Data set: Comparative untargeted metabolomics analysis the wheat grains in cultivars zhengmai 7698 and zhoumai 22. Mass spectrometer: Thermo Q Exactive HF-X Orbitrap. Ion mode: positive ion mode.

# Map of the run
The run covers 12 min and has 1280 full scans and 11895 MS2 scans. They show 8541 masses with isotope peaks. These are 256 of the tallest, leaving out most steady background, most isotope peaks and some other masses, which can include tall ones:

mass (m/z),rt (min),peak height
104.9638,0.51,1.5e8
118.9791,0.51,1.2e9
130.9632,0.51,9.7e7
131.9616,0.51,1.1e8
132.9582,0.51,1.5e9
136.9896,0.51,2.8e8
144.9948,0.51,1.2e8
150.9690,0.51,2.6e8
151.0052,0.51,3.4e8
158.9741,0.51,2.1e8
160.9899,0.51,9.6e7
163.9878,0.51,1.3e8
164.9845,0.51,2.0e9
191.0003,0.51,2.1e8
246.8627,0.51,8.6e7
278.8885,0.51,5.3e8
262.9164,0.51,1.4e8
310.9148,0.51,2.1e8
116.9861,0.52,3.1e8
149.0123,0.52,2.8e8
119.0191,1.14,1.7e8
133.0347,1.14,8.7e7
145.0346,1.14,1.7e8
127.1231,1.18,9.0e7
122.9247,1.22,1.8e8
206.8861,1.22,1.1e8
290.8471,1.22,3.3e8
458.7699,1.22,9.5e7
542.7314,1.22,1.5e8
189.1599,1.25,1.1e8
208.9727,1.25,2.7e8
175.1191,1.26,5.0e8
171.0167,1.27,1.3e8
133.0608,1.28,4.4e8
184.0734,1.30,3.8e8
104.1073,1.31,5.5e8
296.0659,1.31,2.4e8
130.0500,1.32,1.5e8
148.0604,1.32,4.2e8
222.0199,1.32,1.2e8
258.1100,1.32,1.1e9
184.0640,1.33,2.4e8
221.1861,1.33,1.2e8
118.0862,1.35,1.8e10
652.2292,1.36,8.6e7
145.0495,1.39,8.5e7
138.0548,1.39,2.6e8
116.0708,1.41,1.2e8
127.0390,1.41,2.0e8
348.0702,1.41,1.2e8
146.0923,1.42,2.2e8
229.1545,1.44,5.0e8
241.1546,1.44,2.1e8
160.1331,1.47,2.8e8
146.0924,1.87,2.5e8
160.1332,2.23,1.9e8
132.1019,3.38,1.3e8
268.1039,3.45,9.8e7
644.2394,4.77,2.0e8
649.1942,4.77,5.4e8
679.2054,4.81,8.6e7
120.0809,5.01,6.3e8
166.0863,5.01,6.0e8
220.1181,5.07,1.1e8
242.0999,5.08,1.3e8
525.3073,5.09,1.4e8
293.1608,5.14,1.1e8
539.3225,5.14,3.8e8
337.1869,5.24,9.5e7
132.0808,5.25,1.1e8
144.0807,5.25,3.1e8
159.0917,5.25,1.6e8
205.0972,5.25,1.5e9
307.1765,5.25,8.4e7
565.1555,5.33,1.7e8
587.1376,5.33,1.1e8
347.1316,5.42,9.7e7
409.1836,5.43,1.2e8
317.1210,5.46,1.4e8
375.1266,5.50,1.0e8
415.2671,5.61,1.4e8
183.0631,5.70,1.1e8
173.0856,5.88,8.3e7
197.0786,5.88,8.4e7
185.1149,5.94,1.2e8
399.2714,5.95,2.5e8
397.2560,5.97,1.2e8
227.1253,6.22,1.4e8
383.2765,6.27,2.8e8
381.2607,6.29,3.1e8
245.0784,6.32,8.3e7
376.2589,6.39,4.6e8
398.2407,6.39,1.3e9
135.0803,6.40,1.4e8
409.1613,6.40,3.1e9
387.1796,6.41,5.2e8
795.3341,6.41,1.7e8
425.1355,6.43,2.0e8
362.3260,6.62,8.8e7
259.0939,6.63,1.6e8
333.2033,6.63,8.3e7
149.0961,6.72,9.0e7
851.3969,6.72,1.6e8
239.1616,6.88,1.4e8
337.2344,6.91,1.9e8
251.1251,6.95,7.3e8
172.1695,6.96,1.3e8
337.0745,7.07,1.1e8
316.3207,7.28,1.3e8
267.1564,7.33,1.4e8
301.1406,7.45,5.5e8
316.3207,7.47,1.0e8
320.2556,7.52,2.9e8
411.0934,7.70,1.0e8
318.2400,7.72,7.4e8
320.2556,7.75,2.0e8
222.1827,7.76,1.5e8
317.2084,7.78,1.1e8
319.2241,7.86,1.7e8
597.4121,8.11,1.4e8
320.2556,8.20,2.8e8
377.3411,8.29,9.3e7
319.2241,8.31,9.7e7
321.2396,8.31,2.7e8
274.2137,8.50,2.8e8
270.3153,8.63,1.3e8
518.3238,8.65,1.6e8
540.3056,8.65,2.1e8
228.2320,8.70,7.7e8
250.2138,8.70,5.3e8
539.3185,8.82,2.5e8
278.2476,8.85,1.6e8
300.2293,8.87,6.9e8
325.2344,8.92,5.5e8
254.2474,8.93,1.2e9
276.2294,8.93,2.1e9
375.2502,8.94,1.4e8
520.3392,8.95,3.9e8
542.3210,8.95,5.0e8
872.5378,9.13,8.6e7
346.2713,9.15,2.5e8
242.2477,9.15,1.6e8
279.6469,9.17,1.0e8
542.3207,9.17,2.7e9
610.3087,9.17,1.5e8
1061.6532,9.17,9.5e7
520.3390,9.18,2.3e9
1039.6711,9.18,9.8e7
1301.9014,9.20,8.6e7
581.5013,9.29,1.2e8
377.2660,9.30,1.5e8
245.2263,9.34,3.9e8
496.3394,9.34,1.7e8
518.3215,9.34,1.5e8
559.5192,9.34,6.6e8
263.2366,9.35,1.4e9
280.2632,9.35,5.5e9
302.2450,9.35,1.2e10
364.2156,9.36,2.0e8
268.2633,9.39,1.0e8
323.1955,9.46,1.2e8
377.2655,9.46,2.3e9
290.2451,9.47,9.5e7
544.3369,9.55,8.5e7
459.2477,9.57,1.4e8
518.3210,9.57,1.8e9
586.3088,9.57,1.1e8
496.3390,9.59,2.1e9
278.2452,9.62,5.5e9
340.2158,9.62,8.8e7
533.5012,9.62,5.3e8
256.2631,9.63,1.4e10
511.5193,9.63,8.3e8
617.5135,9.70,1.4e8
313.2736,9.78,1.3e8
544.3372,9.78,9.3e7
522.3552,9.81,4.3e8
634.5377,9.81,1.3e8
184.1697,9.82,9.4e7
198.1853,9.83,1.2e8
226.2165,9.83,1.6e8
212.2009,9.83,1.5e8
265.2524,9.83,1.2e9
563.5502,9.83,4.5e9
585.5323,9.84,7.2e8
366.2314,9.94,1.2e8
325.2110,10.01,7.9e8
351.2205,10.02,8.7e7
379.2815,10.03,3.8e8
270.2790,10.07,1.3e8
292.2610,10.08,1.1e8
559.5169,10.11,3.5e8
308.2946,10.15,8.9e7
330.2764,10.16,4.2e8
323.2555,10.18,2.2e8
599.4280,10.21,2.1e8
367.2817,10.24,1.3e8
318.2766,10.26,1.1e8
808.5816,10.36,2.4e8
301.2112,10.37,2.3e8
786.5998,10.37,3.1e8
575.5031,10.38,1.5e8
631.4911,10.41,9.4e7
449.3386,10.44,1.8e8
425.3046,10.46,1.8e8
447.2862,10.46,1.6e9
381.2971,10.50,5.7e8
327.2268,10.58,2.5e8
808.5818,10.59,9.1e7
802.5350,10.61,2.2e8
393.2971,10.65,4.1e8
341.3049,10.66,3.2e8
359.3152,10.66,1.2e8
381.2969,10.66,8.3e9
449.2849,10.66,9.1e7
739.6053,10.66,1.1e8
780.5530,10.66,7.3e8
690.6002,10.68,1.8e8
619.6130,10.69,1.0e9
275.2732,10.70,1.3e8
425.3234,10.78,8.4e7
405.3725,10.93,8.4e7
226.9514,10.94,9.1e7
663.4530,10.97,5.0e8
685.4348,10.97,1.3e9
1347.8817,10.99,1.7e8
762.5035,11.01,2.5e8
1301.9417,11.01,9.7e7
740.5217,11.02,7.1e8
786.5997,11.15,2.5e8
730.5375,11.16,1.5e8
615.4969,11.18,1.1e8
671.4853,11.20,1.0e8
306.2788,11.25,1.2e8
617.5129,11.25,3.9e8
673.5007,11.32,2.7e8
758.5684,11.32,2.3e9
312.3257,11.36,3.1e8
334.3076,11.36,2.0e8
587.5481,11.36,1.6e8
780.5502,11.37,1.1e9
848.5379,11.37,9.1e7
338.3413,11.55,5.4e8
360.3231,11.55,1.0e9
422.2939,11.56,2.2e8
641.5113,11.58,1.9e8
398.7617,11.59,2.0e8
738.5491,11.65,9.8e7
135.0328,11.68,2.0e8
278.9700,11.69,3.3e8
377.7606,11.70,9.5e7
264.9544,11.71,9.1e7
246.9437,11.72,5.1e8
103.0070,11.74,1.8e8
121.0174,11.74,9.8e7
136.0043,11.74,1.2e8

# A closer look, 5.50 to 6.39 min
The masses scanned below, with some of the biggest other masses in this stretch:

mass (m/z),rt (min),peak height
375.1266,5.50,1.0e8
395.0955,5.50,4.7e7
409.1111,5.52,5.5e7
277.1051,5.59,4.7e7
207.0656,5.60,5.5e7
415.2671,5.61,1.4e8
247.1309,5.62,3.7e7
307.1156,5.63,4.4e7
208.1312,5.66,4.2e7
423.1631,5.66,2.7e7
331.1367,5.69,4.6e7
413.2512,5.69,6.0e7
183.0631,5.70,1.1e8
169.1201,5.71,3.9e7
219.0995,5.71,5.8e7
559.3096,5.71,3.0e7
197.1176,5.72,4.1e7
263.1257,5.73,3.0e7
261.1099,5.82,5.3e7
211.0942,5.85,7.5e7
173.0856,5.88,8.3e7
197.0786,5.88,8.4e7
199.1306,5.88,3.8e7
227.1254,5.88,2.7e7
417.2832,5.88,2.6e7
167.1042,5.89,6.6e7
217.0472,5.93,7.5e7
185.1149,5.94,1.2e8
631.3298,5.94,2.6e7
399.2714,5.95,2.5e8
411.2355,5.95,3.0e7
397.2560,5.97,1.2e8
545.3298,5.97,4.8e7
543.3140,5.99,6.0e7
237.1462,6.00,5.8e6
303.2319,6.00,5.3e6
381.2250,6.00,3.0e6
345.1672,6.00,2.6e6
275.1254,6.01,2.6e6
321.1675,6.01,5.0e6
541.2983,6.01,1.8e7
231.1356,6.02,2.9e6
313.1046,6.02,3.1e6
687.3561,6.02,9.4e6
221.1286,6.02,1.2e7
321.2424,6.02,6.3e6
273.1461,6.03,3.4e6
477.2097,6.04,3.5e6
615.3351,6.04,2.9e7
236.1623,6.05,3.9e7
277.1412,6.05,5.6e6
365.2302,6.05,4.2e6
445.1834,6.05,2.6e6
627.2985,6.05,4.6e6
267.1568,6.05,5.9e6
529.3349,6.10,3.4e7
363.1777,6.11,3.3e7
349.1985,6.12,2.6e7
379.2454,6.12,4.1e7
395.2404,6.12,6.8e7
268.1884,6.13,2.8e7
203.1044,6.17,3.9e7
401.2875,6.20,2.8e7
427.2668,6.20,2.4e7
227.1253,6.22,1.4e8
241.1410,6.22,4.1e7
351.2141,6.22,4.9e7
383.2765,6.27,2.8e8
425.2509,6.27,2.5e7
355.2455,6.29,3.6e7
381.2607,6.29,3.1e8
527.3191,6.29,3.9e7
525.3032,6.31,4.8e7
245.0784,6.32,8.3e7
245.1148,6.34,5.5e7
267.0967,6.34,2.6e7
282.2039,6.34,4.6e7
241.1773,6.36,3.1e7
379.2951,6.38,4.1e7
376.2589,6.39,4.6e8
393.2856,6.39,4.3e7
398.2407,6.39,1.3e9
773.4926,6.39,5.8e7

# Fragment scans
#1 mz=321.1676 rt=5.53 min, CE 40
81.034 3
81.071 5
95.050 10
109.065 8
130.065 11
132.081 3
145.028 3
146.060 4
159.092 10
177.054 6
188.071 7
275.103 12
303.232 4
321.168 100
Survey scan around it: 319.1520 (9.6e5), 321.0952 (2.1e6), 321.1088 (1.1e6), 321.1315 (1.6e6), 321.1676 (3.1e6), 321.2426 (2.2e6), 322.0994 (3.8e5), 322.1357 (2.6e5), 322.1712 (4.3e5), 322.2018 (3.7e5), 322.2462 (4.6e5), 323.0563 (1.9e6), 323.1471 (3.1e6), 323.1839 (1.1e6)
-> Composition C16H26NaO5+; not identified further. A better scan would help confirm this. The spectrum may be mixed.

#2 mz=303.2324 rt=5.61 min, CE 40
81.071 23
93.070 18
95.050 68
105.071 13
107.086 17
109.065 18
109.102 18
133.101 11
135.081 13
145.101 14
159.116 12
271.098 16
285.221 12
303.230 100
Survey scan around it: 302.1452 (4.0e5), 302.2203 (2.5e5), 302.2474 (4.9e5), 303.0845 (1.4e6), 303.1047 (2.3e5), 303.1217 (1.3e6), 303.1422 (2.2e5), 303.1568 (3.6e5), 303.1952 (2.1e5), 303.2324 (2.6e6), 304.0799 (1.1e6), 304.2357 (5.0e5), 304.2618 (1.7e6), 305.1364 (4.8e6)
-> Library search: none. Candidate ion formulas, none certain: C20H31O2+, score 0.92. Assuming C20H31O2+: peaks explained: 285.221 C20H29O+, 159.116 C12H15+, 145.101 C11H13+, 135.081 C9H11O+, 133.101 C10H13+, 109.102 C8H13+, 109.065 C7H9O+, 107.086 C8H11+, 105.071 C8H9+, 95.050 C6H7O+, 93.070 C7H9+, 81.071 C6H9+. The spectrum may be mixed.

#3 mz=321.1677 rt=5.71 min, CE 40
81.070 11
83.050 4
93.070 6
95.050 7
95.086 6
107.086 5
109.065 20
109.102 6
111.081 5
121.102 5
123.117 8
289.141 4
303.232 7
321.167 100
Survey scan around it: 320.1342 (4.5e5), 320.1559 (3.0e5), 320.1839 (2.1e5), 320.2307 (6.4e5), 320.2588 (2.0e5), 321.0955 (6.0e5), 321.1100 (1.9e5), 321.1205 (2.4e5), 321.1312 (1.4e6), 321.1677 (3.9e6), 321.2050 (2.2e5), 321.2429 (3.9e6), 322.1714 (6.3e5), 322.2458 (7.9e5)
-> Ion C16H26NaO5+, likely [M+Na]+ of C16H26O5; structure open. Confidence 0.93.
Annotated peaks:
81.070 C6H9+
83.050 C5H7O+
93.070 C7H9+
95.050 C6H7O+
95.086 C7H11+
107.086 C8H11+
109.065 C7H9O+
109.102 C8H13+
111.081 C7H11O+
121.102 C9H13+
123.117 C9H15+
289.141 C15H22NaO4+ (loss of CH4O)
321.167 C16H26NaO5+ precursor

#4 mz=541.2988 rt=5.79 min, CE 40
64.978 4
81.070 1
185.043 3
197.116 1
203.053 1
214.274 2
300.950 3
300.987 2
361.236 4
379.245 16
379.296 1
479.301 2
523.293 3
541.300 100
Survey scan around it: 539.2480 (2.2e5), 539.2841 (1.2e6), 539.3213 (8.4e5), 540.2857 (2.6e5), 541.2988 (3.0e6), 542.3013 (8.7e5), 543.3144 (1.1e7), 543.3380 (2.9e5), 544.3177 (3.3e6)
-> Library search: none. Formula: undetermined. Neutral losses: C6H10O5 to 379.245, C6H12O6 to 361.236. Low-mass fragments fit 81.070 C6H9+.

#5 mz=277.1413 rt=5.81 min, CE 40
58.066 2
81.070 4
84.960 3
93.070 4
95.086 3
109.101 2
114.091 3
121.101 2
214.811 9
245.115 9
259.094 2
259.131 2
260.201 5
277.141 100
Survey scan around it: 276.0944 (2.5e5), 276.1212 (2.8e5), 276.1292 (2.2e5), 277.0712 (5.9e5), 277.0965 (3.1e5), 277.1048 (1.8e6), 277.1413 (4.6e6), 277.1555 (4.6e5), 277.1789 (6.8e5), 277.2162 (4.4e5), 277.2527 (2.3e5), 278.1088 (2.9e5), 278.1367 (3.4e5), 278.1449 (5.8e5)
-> Ion C14H22NaO4+, likely [M+Na]+ of C14H22O4; structure open. A better scan would help confirm this. Confidence 0.84. The spectrum may be mixed.
Annotated peaks:
81.070 C6H9+
93.070 C7H9+
95.086 C7H11+
109.101 C8H13+
121.101 C9H13+
245.115 C13H18NaO3+ (loss of CH4O)
259.131 C14H20NaO3+ (loss of H2O)
277.141 C14H22NaO4+ precursor

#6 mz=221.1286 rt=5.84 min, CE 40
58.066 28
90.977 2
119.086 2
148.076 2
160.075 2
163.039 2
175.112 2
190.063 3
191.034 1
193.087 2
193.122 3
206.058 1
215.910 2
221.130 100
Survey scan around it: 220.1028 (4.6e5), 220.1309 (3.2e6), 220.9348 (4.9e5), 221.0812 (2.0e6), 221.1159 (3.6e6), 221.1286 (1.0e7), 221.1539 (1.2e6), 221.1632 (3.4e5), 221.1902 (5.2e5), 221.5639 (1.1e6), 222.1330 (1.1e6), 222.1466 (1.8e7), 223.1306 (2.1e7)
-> [M+H]+ of C12H16N2O2; best candidate, uncertain: O=c1cccc2n1CC1CC2CN(CO)C1. Confidence 0.62.
Ranked candidates for C12H16N2O2 [M+H]+:
O=c1cccc2n1CC1CC2CN(CO)C1 62%
other 38%
Annotated peaks:
58.066 C3H8N+
119.086 C9H11+
148.076 C9H10NO+ (loss of C3H7NO)
160.075 C10H10NO+ (loss of C2H7NO)
221.130 C12H17N2O2+ precursor

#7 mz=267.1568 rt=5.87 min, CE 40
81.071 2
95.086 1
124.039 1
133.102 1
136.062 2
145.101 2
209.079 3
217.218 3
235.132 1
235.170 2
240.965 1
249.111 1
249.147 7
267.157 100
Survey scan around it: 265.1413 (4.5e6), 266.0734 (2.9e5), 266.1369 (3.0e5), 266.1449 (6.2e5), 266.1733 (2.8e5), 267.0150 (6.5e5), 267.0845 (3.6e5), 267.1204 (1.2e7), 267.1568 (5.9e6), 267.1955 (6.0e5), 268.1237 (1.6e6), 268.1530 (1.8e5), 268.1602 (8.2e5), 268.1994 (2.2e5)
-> Ion formula probably C13H24NaO4+. Confidence 0.51. The spectrum may be mixed.
Annotated peaks:
81.071 C6H9+
95.086 C7H11+
133.102 C10H13+
145.101 C11H13+
209.079 C9H14NaO4+ (loss of C4H10)
235.132 C12H20NaO3+ (loss of CH4O)
249.147 C13H22NaO3+ (loss of H2O)
267.157 C13H24NaO4+ precursor

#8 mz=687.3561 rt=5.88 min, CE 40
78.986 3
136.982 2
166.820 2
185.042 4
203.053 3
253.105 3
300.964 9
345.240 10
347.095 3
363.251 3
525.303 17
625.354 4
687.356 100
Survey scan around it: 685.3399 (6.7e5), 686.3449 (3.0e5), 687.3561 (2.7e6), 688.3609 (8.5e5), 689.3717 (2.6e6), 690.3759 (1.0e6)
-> Ion C32H56NaO14+, likely [M+Na]+ of C32H56O14; structure open. Confidence 0.89.
Annotated peaks:
185.042 C6H10NaO5+
203.053 C6H12NaO6+
253.105 C11H18NaO5+
345.240 C20H34NaO3+
347.095 C12H20NaO10+
363.251 C20H36NaO4+
525.303 C26H46NaO9+
687.356 C32H56NaO14+ precursor

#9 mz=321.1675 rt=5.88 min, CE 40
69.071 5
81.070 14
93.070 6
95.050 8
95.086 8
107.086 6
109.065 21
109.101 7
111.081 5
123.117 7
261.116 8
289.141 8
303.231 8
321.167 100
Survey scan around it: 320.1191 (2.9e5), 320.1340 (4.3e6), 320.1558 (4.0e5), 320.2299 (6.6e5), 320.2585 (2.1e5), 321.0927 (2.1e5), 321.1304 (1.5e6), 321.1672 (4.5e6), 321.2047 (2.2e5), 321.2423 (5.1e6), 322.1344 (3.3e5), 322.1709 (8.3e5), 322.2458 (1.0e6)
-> Ion C16H26NaO5+, likely [M+Na]+ of C16H26O5; structure open. Confidence 0.94.
Annotated peaks:
69.071 C5H9+
81.070 C6H9+
93.070 C7H9+
95.050 C6H7O+
95.086 C7H11+
107.086 C8H11+
109.065 C7H9O+
109.101 C8H13+
111.081 C7H11O+
123.117 C9H15+
289.141 C15H22NaO4+ (loss of CH4O)
321.167 C16H26NaO5+ precursor

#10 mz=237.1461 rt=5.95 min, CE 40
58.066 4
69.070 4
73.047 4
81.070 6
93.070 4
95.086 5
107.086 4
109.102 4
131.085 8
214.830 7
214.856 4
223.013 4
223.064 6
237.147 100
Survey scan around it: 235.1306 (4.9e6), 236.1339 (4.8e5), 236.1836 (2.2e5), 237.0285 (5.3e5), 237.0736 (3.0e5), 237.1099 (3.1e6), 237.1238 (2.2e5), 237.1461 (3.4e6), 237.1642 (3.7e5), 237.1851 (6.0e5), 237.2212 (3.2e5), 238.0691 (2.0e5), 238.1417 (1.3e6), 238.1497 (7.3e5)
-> Ion C12H22NaO3+, likely [M+Na]+ of C12H22O3; structure open. Confidence 0.78. The spectrum may be mixed.
Annotated peaks:
69.070 C5H9+
81.070 C6H9+
93.070 C7H9+
95.086 C7H11+
107.086 C8H11+
109.102 C8H13+
131.085 C10H11+
237.147 C12H22NaO3+ precursor

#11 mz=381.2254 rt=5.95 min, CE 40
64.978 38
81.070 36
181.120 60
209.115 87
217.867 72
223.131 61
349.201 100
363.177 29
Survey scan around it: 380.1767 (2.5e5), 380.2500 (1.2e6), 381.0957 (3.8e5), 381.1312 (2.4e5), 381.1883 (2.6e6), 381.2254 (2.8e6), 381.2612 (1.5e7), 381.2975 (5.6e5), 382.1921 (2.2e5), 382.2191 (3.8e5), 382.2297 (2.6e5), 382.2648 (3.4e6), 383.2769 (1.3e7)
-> Ion formula probably C21H33O6+. Another ion of the same compound would help confirm this. The spectrum may be mixed.

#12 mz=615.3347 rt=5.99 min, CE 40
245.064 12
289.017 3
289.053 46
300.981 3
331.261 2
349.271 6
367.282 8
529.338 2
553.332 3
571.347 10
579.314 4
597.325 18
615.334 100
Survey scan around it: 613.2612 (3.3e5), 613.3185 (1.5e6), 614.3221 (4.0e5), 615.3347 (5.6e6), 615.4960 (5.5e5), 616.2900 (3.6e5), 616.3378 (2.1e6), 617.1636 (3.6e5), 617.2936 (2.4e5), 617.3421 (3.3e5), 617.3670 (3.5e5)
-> Ion C29H52NaO12+, likely [M+Na]+ of C29H52O12; structure open. Confidence 0.89.
Annotated peaks:
245.064 C8H14NaO7+
289.017 C8H10NaO10+
289.053 C9H14NaO9+
331.261 C20H36NaO2+
349.271 C20H38NaO3+
367.282 C20H40NaO4+
571.347 C28H52NaO10+ (loss of CO2)
597.325 C29H50NaO11+ (loss of H2O)
615.334 C29H52NaO12+ precursor

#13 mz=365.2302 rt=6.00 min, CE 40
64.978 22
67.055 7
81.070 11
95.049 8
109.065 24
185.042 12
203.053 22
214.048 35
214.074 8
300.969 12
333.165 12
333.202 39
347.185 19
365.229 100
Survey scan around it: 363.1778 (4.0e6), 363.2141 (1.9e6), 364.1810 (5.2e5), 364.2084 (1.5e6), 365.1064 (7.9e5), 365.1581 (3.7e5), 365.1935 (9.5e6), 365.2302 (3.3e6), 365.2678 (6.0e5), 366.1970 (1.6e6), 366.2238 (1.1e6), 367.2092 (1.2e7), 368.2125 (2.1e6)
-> Ion formula probably C19H34NaO5+. Possibly formed in the source. The spectrum may be mixed.

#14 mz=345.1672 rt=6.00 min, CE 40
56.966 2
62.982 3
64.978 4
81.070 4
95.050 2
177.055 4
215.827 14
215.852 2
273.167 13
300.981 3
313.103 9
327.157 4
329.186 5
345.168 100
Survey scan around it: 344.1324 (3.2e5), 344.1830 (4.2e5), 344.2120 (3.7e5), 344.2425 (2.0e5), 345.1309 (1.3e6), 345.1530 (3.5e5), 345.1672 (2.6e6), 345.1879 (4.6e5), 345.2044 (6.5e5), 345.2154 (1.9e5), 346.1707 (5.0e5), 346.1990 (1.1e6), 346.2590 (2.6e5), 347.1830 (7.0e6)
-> Ion formula probably C18H26NaO5+. A better scan would help confirm this. The spectrum may be mixed.

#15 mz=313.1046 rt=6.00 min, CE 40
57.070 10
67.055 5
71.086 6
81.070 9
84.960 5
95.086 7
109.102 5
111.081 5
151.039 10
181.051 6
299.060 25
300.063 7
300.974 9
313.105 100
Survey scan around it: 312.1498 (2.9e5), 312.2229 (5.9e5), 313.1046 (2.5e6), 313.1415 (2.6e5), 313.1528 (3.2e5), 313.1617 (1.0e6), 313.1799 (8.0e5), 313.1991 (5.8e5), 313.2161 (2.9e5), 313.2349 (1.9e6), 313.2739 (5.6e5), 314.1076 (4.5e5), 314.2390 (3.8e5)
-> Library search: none. Formula: undetermined. Low-mass fragments fit 111.081 C7H11O+, 109.102 C8H13+, 95.086 C7H11+, 81.070 C6H9+, 71.086 C5H11+, 67.055 C5H7+, 57.070 C4H9+. The spectrum may be mixed.

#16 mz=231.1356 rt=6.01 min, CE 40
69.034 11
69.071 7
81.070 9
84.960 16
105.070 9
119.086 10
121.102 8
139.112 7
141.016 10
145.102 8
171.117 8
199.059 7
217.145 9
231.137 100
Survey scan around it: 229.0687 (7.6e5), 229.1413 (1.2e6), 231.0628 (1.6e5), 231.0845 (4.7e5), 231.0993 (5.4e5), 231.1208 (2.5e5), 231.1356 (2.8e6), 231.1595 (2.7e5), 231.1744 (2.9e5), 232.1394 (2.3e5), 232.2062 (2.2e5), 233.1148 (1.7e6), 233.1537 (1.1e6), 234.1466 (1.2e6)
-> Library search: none. Formula: undetermined. Low-mass fragments fit 121.102 C9H13+, 119.086 C9H11+, 105.070 C8H9+, 81.070 C6H9+, 69.071 C5H9+, 69.034 C4H5O+.

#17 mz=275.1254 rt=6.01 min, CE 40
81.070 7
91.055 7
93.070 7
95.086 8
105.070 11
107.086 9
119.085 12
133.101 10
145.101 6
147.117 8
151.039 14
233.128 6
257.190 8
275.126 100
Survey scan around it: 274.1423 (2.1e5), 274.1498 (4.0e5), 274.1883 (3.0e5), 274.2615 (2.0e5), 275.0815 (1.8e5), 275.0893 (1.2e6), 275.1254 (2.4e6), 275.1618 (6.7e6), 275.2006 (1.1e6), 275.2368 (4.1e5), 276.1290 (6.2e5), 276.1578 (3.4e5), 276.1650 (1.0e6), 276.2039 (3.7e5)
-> Ion formula probably C14H20NaO4+. Confidence 0.69. The spectrum may be mixed.
Annotated peaks:
81.070 C6H9+
91.055 C7H7+
93.070 C7H9+
95.086 C7H11+
105.070 C8H9+
107.086 C8H11+
119.085 C9H11+
133.101 C10H13+
145.101 C11H13+
147.117 C11H15+
151.039 C8H7O3+
275.126 C14H20NaO4+ precursor

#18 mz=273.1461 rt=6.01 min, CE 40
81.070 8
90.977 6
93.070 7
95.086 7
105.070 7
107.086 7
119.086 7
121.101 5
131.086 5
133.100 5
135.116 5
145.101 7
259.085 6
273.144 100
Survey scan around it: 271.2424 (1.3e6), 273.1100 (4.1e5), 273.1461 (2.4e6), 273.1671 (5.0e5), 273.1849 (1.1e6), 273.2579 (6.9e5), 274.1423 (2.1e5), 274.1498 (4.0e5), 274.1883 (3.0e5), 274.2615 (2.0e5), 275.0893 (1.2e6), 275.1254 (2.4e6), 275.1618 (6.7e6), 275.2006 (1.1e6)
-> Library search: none. Formula: undetermined. Low-mass fragments fit 145.101 C11H13+, 131.086 C10H11+, 121.101 C9H13+, 119.086 C9H11+, 107.086 C8H11+, 105.070 C8H9+, 95.086 C7H11+, 93.070 C7H9+, 81.070 C6H9+. The spectrum may be mixed.

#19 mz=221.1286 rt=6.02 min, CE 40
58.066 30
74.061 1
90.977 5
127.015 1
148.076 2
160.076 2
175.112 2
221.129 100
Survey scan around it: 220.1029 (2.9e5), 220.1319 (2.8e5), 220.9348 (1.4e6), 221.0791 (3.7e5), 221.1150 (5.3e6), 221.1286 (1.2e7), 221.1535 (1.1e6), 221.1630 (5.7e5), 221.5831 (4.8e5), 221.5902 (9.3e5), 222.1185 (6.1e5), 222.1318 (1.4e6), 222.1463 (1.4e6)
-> Ion C12H17N2O2+, likely [M+H]+ of C12H16N2O2; structure open. Confidence 0.92.
Ranked candidates for C12H16N2O2 [M+H]+:
O=c1cccc2n1CC1CC2CN(CO)C1 63%
CN1CC2CC(C1)C(O)n1c2cccc1=O 6%
other 31%
Annotated peaks:
58.066 C3H8N+
74.061 C3H8NO+
148.076 C9H10NO+ (loss of C3H7NO)
160.076 C10H10NO+ (loss of C2H7NO)
221.129 C12H17N2O2+ precursor

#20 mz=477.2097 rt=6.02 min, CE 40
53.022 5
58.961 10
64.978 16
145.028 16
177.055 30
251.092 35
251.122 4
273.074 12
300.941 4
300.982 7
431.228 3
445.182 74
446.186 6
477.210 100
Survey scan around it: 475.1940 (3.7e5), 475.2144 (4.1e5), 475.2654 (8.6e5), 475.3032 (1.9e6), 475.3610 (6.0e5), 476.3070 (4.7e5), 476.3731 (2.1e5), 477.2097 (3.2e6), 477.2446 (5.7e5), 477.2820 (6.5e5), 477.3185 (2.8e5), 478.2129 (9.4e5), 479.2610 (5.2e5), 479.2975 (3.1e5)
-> Ion C23H34NaO9+, likely [M+Na]+ of C23H34O9; structure open. Confidence 0.83.
Annotated peaks:
145.028 C9H5O2+
177.055 C10H9O3+
251.092 C13H15O5+
273.074 C13H14NaO5+
445.182 C22H30NaO8+ (loss of CH4O)
477.210 C23H34NaO9+ precursor

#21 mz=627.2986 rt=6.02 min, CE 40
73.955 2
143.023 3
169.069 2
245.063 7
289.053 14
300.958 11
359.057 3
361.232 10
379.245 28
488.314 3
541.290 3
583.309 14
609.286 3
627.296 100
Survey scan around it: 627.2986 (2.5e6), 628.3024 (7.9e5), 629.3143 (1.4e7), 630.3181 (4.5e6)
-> C27H42F2N8O5P+ fits the precursor's mass; [M+H]+ of C27H41F2N8O5P. Structure not assigned.
Annotated peaks:
359.057 C10H10F2N8O3P+
488.314 C25H39FN7O2+
583.309 C26H42F2N8O3P+ (loss of CO2)
609.286 C27H40F2N8O4P+ (loss of H2O)
627.296 C27H42F2N8O5P+ precursor

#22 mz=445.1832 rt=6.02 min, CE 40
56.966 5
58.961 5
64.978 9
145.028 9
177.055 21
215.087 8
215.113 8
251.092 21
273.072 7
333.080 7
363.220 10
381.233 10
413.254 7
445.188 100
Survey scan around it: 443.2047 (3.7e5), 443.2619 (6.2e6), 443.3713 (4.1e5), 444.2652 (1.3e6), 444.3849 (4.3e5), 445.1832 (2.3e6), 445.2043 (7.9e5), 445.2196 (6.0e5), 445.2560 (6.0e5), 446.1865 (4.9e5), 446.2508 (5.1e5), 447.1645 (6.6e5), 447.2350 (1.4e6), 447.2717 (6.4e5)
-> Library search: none. Formula: undetermined.

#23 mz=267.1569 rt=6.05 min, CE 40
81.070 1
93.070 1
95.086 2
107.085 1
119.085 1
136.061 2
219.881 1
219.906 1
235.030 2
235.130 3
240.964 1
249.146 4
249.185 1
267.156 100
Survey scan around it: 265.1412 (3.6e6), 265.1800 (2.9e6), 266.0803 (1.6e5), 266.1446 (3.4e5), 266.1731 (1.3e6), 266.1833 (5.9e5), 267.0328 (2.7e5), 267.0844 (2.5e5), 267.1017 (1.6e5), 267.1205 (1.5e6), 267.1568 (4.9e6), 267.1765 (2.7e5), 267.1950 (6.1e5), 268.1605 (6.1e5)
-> Ion formula probably C13H24NaO4+. Another ion of the same compound would help confirm this. Confidence 0.80.
Annotated peaks:
81.070 C6H9+
93.070 C7H9+
95.086 C7H11+
107.085 C8H11+
119.085 C9H11+
235.130 C12H20NaO3+ (loss of CH4O)
249.146 C13H22NaO3+ (loss of H2O)
267.156 C13H24NaO4+ precursor

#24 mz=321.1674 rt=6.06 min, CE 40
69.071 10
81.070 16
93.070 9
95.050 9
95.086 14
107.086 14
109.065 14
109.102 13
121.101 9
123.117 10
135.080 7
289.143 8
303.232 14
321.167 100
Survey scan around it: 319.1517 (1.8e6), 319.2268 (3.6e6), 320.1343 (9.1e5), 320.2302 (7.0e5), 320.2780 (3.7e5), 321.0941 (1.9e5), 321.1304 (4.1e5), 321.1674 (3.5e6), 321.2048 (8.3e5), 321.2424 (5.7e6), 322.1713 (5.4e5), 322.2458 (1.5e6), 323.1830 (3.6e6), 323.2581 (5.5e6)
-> Ion C16H26NaO5+, likely [M+Na]+ of C16H26O5; structure open. Confidence 0.96.
Annotated peaks:
69.071 C5H9+
81.070 C6H9+
93.070 C7H9+
95.050 C6H7O+
95.086 C7H11+
107.086 C8H11+
109.065 C7H9O+
109.102 C8H13+
121.101 C9H13+
123.117 C9H15+
135.080 C9H11O+
289.143 C15H22NaO4+ (loss of CH4O)
321.167 C16H26NaO5+ precursor

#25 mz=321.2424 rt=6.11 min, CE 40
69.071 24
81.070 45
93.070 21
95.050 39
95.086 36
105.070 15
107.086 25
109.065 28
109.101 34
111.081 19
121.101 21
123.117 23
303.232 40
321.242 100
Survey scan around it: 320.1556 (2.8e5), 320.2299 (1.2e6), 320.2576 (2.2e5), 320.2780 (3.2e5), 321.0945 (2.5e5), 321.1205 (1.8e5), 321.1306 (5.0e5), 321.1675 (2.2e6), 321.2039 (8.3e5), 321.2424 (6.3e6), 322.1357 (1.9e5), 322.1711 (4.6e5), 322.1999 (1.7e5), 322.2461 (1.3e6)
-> Composition C20H33O3+; not identified further. Confidence 1.00.
Annotated peaks:
69.071 C5H9+
81.070 C6H9+
93.070 C7H9+
95.050 C6H7O+
95.086 C7H11+
105.070 C8H9+
107.086 C8H11+
109.065 C7H9O+
109.101 C8H13+
111.081 C7H11O+
121.101 C9H13+
123.117 C9H15+
303.232 C20H31O2+ (loss of H2O)
321.242 C20H33O3+ precursor

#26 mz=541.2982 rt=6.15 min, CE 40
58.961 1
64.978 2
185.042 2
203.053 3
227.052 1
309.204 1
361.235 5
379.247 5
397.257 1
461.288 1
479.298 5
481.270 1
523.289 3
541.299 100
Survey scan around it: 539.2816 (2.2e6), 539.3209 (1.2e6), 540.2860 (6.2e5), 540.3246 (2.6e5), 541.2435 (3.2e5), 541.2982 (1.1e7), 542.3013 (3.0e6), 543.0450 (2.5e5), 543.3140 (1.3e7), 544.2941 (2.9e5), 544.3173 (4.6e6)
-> Ion C26H46NaO10+, likely [M+Na]+ of C26H46O10; structure open. Confidence 0.98.
Annotated peaks:
185.042 C6H10NaO5+
203.053 C6H12NaO6+
309.204 C16H30NaO4+
361.235 C20H34NaO4+
379.247 C20H36NaO5+
397.257 C20H38NaO6+
461.288 C25H42NaO6+ (loss of CH4O4)
479.298 C25H44NaO7+ (loss of CH2O3)
523.289 C26H44NaO9+ (loss of H2O)
541.299 C26H46NaO10+ precursor

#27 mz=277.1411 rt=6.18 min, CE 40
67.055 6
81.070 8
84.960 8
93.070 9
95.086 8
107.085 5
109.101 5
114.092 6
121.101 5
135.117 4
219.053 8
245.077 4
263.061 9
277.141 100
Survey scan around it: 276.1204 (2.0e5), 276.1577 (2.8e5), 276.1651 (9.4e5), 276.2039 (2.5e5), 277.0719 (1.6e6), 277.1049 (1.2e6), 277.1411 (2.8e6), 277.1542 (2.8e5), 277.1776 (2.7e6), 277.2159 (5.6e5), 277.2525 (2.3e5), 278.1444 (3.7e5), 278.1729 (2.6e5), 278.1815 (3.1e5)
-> Ion C14H22NaO4+, likely [M+Na]+ of C14H22O4; structure open. Confidence 0.89. The spectrum may be mixed.
Annotated peaks:
67.055 C5H7+
81.070 C6H9+
93.070 C7H9+
95.086 C7H11+
107.085 C8H11+
109.101 C8H13+
121.101 C9H13+
135.117 C10H15+
277.141 C14H22NaO4+ precursor

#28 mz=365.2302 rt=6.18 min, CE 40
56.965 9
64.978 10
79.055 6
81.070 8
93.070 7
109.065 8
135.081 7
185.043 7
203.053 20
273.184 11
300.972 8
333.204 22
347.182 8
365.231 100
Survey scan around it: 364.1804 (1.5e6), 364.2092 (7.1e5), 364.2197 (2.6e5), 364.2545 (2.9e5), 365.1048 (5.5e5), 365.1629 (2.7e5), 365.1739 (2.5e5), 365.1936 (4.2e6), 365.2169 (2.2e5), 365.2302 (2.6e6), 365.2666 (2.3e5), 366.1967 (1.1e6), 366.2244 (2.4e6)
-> Ion formula probably C19H34NaO5+. Another ion of the same compound would help confirm this. Confidence 0.72. The spectrum may be mixed.
Annotated peaks:
79.055 C6H7+
81.070 C6H9+
93.070 C7H9+
109.065 C7H9O+
135.081 C9H11O+
185.043 C6H10NaO5+
273.184 C16H26NaO2+ (loss of C3H8O3)
333.204 C18H30NaO4+ (loss of CH4O)
365.231 C19H34NaO5+ precursor

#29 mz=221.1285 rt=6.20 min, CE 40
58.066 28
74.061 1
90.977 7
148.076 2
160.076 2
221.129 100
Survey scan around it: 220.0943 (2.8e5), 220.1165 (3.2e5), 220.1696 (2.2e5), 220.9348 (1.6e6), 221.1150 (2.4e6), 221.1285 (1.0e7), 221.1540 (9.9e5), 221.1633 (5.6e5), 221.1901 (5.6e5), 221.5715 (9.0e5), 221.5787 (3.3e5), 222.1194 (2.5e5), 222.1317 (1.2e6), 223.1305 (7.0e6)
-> [M+H]+ of C12H16N2O2; best candidate, uncertain: O=c1cccc2n1CC1CC2CN(CO)C1. Confidence 0.52.
Ranked candidates for C12H16N2O2 [M+H]+:
O=c1cccc2n1CC1CC2CN(CO)C1 52%
CN1CC2CC(C1)C(O)n1c2cccc1=O 6%
other 42%
Annotated peaks:
58.066 C3H8N+
74.061 C3H8NO+
148.076 C9H10NO+ (loss of C3H7NO)
160.076 C10H10NO+ (loss of C2H7NO)
221.129 C12H17N2O2+ precursor

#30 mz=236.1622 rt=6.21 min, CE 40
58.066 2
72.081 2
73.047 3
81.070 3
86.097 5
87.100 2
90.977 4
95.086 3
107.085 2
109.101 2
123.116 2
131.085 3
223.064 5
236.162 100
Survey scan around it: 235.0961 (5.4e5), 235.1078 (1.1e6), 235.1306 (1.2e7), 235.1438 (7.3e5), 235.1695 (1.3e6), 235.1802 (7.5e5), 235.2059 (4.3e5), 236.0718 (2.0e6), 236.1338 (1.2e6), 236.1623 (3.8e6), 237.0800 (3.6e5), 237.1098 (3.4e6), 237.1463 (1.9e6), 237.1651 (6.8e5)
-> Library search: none. Formula: undetermined. Low-mass fragments fit 123.116 C9H15+, 109.101 C8H13+, 95.086 C7H11+, 86.097 C5H12N+, 81.070 C6H9+, 72.081 C4H10N+, 58.066 C3H8N+. Commonly read as 86.097 (leucine or isoleucine immonium), though other structures fit.

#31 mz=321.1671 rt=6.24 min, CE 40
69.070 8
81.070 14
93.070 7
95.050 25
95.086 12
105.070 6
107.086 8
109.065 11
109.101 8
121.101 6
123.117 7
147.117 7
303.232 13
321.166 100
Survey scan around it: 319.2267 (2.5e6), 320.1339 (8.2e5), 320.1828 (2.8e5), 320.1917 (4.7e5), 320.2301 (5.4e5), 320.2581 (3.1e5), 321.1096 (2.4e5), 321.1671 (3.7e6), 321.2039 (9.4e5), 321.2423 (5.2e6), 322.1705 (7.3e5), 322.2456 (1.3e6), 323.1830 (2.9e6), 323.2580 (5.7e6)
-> Ion C16H26NaO5+, likely [M+Na]+ of C16H26O5; structure open. Confidence 0.95.
Annotated peaks:
69.070 C5H9+
81.070 C6H9+
93.070 C7H9+
95.050 C6H7O+
95.086 C7H11+
105.070 C8H9+
107.086 C8H11+
109.065 C7H9O+
109.101 C8H13+
121.101 C9H13+
123.117 C9H15+
147.117 C11H15+
321.166 C16H26NaO5+ precursor

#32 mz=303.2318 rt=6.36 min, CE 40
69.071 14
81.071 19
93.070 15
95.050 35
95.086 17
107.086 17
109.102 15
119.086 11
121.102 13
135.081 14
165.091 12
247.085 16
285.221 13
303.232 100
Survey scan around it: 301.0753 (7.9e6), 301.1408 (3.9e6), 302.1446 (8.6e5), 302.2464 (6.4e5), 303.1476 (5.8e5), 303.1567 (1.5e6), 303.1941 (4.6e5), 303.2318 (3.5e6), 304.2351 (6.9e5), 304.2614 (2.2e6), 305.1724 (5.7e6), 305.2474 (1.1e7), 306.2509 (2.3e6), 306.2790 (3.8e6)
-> Composition C20H31O2+; not identified further. Confidence 1.00.
Annotated peaks:
69.071 C5H9+
81.071 C6H9+
93.070 C7H9+
95.050 C6H7O+
95.086 C7H11+
107.086 C8H11+
109.102 C8H13+
119.086 C9H11+
121.102 C9H13+
135.081 C9H11O+
165.091 C10H13O2+
285.221 C20H29O+ (loss of H2O)
303.232 C20H31O2+ precursor

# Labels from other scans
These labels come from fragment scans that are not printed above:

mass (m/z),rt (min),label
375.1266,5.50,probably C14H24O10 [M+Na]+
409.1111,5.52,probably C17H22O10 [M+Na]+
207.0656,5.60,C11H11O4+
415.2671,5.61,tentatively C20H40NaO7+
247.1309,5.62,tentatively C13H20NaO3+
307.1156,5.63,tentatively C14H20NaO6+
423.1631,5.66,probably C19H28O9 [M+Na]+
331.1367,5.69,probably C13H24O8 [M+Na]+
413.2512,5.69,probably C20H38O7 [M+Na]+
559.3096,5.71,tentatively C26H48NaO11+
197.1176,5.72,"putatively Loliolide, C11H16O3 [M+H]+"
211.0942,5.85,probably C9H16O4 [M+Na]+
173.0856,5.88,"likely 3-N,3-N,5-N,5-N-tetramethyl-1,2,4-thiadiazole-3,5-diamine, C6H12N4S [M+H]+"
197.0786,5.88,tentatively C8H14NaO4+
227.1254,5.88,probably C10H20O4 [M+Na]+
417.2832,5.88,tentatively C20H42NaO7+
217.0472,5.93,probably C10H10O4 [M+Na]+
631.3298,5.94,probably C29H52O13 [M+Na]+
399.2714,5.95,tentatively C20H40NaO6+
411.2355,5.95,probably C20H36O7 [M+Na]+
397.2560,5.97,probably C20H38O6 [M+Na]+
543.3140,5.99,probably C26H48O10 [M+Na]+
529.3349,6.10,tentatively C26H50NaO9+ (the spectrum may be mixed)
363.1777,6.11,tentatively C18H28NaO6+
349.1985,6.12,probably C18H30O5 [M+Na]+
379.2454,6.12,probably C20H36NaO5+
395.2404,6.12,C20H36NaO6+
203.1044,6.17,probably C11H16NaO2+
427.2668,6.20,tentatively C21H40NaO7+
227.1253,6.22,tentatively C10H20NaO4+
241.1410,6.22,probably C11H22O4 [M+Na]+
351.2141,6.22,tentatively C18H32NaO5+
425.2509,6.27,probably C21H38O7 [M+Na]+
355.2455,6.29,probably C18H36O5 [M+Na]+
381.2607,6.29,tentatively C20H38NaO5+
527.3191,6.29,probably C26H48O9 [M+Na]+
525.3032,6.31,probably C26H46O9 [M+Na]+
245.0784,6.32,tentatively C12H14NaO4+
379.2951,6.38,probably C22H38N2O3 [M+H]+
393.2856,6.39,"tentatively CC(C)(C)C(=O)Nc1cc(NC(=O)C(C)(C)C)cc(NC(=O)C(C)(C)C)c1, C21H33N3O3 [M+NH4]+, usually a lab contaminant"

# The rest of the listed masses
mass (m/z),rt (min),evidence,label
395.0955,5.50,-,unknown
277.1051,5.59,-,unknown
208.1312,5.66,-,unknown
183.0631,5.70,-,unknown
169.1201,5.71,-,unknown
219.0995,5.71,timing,probably [M+Na]+ of the molecule that gives 197.1176 (putatively Loliolide)
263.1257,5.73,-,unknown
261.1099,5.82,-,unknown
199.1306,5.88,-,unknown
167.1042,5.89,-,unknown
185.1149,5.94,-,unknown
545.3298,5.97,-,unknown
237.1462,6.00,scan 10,probably C12H22O3 [M+Na]+ (the spectrum may be mixed)
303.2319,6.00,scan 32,C20H31O2+
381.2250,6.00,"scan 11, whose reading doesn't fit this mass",unknown
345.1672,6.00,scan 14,tentatively C18H26NaO5+ (the spectrum may be mixed)
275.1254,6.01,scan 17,tentatively C14H20NaO4+ (the spectrum may be mixed)
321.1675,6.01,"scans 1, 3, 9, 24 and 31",probably C16H26O5 [M+Na]+
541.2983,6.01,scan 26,probably C26H46O10 [M+Na]+
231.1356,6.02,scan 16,unknown
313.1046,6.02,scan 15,unknown
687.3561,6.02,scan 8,probably C32H56O14 [M+Na]+
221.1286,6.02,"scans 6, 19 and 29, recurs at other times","tentatively O=c1cccc2n1CC1CC2CN(CO)C1, C12H16N2O2 [M+H]+ (perhaps background, or a peak's tail)"
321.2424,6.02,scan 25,C20H33O3+
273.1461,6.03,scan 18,unknown
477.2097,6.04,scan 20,probably C23H34O9 [M+Na]+
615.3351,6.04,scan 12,probably C29H52O12 [M+Na]+
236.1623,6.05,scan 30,unknown
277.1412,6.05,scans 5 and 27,probably C14H22O4 [M+Na]+ (the spectrum may be mixed)
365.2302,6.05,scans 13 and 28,tentatively C19H34NaO5+ (the spectrum may be mixed)
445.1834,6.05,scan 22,unknown
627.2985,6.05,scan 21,probably C27H41F2N8O5P [M+H]+
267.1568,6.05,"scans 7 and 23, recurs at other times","tentatively C13H24NaO4+ (the spectrum may be mixed) (perhaps background, or a peak's tail)"
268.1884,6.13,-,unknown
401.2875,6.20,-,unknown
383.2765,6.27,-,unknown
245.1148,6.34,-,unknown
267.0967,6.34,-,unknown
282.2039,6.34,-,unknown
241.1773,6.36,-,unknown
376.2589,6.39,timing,"probably [M+H]+ of the molecule that gives 393.2856 (C21H33N3O3), usually a lab contaminant"
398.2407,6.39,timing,"probably [M+Na]+ of the molecule that gives 393.2856 (C21H33N3O3), usually a lab contaminant"
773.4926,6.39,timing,"probably [2M+Na]+ of the molecule that gives 393.2856 (C21H33N3O3), usually a lab contaminant"

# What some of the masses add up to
- At 5.72 min, 2 masses probably come from one molecule, putatively Loliolide (C11H16O3): 197.1176 [M+H]+ and 219.0995 [M+Na]+.
- At 6.39 min, 4 masses probably come from one molecule, tentatively CC(C)(C)C(=O)Nc1cc(NC(=O)C(C)(C)C)cc(NC(=O)C(C)(C)C)c1 (C21H33N3O3), usually a lab contaminant: 393.2856 [M+NH4]+, 376.2589 [M+H]+, 398.2407 [M+Na]+ and 773.4926 [2M+Na]+.